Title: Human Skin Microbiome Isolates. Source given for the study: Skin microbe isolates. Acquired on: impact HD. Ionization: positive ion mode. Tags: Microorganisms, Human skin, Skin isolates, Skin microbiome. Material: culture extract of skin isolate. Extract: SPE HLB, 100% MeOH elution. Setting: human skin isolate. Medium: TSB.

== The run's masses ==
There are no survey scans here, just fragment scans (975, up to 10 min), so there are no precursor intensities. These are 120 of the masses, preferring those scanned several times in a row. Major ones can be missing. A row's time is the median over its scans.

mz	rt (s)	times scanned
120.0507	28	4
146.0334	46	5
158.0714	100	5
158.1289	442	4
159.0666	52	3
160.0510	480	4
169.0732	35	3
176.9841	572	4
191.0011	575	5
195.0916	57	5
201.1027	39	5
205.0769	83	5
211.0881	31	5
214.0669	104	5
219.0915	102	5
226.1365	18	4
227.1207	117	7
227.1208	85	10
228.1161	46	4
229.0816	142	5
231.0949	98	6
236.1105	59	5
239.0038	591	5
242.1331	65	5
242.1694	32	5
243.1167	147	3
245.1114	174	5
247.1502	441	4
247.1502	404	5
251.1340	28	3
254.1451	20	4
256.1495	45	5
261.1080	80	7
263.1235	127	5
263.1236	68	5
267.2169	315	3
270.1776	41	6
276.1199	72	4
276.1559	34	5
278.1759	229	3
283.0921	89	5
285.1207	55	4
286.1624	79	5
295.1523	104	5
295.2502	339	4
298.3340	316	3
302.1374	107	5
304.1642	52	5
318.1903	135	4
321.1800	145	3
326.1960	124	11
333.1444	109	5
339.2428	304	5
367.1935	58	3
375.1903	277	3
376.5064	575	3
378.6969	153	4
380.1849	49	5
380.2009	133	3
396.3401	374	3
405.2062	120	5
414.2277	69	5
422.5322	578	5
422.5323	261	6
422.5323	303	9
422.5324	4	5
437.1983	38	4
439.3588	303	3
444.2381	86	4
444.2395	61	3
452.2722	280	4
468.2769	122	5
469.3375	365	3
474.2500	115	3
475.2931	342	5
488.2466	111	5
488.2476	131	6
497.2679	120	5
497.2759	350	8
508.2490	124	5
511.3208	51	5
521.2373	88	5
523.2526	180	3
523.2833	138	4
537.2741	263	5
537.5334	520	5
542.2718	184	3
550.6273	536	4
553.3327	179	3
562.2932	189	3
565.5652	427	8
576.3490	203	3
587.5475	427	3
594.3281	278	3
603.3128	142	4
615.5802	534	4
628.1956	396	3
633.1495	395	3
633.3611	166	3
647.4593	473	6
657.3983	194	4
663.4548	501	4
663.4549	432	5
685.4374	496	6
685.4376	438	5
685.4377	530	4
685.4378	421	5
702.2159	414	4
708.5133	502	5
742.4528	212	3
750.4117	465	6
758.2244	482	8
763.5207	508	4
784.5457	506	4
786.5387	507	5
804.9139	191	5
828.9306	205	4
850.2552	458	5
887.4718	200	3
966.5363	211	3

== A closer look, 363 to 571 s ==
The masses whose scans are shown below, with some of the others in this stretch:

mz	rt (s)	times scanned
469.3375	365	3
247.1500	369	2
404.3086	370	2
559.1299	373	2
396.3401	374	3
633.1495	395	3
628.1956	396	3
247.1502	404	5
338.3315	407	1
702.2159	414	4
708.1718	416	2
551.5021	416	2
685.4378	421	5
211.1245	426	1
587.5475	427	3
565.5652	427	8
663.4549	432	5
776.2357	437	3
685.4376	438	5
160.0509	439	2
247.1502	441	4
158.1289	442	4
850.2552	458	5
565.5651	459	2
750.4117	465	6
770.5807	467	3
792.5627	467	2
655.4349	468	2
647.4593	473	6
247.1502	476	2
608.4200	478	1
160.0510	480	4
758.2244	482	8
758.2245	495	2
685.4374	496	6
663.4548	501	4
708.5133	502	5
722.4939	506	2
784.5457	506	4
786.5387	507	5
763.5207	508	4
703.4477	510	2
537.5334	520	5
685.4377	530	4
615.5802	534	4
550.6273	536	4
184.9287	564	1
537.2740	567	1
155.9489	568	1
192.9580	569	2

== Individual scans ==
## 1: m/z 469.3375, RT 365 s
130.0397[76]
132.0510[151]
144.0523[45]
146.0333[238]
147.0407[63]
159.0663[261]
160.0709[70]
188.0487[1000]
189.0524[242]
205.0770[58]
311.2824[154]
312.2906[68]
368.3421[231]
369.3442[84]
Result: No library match. No formula scored well. Small ions: 159.0663 C8H7N4+, 130.0397 C7H4N3+.

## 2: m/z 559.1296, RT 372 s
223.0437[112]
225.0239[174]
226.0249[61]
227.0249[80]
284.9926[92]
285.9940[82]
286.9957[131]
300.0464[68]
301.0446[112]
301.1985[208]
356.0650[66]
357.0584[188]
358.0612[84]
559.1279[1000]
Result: Best ion formula, uncertain: C26H25ClN6NaO3S+. This scan alone may not settle the call.
Ranked candidates for C26H25ClN6O3S [M+Na]+: 8% N#CCCN(C1CCCC1)S(=O)(=O)c1ccc(Nc2ncc3c(n2)-c2ccc(Cl)cc2NC(=O)C3)cc1; 3% [C-]#[N+]CCN(C1CCCC1)S(=O)(=O)c1ccc(Nc2ncc3c(n2)-c2ccc(Cl)cc2NC(=O)C3)cc1; 89% other

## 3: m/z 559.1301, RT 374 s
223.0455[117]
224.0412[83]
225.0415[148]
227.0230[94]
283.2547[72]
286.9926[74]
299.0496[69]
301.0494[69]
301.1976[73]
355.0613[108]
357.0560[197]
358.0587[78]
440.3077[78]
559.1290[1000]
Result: Best ion formula, uncertain: C26H25ClN6NaO3S+. This scan alone may not settle the call.
Ranked candidates for C26H25ClN6O3S [M+Na]+: 8% N#CCCN(C1CCCC1)S(=O)(=O)c1ccc(Nc2ncc3c(n2)-c2ccc(Cl)cc2NC(=O)C3)cc1; 3% [C-]#[N+]CCN(C1CCCC1)S(=O)(=O)c1ccc(Nc2ncc3c(n2)-c2ccc(Cl)cc2NC(=O)C3)cc1; 89% other

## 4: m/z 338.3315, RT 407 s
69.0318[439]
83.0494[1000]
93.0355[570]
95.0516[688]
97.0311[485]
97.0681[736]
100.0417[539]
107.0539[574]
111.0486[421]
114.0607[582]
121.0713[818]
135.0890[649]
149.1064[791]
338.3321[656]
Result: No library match. No formula scored well. Small ions: 83.0494 C5H7O+.

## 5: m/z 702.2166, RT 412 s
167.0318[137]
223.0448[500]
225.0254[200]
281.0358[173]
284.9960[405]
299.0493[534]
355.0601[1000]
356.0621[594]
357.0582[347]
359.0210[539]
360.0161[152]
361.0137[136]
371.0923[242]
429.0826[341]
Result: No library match. Tentative formulas, best first: C35H40BrF3N3O4+, score 0.83. If right, neutral C35H39BrF3N3O4, [M+H]+. Under C35H40BrF3N3O4+: fragments: 429.0826 C18H23BrFN2O4+, 371.0923 C17H22BrF2N2+, 361.0137 C17H12BrF2N2+, 223.0448 C7H16BrN2O+, 167.0318 C6H6F3O2+.

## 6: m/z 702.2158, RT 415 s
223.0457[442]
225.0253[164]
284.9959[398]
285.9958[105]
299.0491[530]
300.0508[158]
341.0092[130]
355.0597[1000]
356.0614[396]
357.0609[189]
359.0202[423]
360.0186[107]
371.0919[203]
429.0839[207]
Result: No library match. Tentative formulas, best first: C33H40N3O10S2+, score 0.11.

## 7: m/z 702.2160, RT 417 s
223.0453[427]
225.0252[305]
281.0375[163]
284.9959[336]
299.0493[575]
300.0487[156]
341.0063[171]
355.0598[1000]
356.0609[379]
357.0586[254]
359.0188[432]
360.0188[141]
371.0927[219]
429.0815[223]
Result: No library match. Tentative formulas, best first: C33H40N3O10S2+, score 0.14.

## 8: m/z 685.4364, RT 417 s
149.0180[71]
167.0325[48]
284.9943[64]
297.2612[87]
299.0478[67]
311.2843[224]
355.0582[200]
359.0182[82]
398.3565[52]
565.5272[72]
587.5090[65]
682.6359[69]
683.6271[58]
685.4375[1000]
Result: The ion is C42H63NaO4P+. This ion alone may not settle the call.

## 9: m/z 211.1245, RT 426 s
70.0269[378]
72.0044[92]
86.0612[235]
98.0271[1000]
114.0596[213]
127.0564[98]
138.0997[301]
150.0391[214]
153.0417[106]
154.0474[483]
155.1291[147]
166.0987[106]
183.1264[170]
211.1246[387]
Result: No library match. No formula scored well.

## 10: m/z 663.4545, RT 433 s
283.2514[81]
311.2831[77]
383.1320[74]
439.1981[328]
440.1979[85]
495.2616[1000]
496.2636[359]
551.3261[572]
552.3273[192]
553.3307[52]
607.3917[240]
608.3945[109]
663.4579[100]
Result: The ion is C42H64O4P+. This scan alone may not settle the call.

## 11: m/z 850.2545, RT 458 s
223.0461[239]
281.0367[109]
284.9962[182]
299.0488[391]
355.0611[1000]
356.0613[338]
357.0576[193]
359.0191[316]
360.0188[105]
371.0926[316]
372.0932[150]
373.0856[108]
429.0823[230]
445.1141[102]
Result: Best ion formula, uncertain: C42H44NO18+. This ion alone may not settle the call.
Peak formulas, by exact mass: 445.1141 = C22H21O10+; 429.0823 = C21H17O10+; 371.0926 = C23H15O5+; 360.0188 = C12H10NO12+; 356.0613 = C14H14NO10+; 284.9962 = C6H7NO12+•

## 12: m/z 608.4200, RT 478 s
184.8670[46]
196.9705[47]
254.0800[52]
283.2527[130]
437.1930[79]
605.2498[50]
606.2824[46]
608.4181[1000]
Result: Best ion formula, uncertain: C31H64NO6P2+. This scan alone may not settle the call.

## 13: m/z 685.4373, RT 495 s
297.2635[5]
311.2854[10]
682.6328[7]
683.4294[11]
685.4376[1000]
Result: The ion is C42H63NaO4P+. This ion alone may not settle the call.

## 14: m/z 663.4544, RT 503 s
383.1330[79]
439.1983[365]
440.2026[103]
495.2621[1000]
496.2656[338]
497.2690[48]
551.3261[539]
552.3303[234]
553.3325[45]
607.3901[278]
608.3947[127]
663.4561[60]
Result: The ion is C42H64O4P+. This scan alone may not settle the call.

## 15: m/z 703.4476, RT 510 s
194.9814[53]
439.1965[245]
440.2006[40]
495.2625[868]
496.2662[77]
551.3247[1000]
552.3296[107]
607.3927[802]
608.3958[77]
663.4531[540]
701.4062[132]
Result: Best ion formula, uncertain: C42H65NaO5P+.
Peak formulas, by exact mass: 607.3927 = C38H56O4P+; 551.3247 = C32H49NaO4P+; 495.2625 = C28H41NaO4P+; 194.9814 = C6H5NaO4P+

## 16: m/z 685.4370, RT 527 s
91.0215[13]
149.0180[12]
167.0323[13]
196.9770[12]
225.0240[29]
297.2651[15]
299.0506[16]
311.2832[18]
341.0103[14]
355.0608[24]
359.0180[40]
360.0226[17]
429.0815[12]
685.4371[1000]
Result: Best ion formula, uncertain: C42H63NaO4P+. This ion alone may not settle the call.

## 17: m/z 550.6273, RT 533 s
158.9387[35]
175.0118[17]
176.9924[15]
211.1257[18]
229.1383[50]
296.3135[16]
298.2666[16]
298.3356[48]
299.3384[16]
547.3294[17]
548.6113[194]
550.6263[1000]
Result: Reads as inorganic or metal-containing ion. This scan alone may not settle the call.

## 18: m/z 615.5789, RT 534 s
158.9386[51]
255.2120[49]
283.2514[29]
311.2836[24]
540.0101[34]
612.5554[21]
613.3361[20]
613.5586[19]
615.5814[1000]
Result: Best ion formula, uncertain: C38H76N2NaO2+. This scan alone may not settle the call.

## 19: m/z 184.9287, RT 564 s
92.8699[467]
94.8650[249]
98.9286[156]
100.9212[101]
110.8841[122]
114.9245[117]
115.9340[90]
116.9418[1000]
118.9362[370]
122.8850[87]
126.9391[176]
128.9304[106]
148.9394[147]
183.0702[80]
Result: Reads as inorganic or metal-containing ion.

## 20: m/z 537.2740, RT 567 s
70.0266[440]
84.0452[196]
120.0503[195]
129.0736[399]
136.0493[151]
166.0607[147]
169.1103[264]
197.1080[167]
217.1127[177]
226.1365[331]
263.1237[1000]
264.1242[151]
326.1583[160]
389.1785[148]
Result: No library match. No formula scored well. Small ions: 166.0607 C7H8N3O2+.

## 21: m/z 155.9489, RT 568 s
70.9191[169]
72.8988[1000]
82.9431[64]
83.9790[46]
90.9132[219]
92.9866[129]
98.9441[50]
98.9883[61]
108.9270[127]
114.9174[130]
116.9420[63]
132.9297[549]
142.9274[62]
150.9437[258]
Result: Reads as inorganic or metal-containing ion.

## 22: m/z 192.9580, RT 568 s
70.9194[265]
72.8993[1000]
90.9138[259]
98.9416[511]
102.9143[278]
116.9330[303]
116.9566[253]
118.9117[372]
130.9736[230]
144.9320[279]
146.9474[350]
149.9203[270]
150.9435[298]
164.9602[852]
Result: Reads as inorganic or metal-containing ion.

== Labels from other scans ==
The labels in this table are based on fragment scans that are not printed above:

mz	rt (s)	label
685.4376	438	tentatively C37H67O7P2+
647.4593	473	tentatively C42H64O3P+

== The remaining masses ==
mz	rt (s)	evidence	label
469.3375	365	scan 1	unassigned
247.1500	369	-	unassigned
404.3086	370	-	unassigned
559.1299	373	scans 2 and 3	tentatively C26H25ClN6NaO3S+
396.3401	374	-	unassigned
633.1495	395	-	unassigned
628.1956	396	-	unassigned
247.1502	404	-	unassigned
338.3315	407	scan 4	unassigned
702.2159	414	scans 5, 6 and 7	unassigned
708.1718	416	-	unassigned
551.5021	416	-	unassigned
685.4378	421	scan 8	probably C42H63NaO4P+
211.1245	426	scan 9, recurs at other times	unassigned (perhaps background, or a peak's tail)
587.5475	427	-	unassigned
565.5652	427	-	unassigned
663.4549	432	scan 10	probably C42H64O4P+
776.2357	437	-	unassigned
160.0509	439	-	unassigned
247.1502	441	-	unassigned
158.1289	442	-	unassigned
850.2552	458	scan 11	tentatively C42H44NO18+
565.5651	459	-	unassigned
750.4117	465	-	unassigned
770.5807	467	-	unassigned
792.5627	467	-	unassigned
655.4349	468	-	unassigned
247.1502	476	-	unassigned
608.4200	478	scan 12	tentatively C31H64NO6P2+
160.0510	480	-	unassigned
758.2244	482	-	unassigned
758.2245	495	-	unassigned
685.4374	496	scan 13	probably C42H63NaO4P+
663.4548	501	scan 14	probably C42H64O4P+
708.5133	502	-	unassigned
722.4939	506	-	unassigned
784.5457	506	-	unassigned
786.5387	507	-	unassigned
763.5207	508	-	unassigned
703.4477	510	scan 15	tentatively C42H65NaO5P+
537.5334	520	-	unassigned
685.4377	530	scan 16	tentatively C42H63NaO4P+
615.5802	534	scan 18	tentatively C38H76N2NaO2+
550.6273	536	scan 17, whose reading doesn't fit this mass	unassigned
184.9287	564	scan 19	probably an inorganic or metal-containing ion
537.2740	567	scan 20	unassigned
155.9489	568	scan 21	probably an inorganic or metal-containing ion
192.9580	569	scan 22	probably an inorganic or metal-containing ion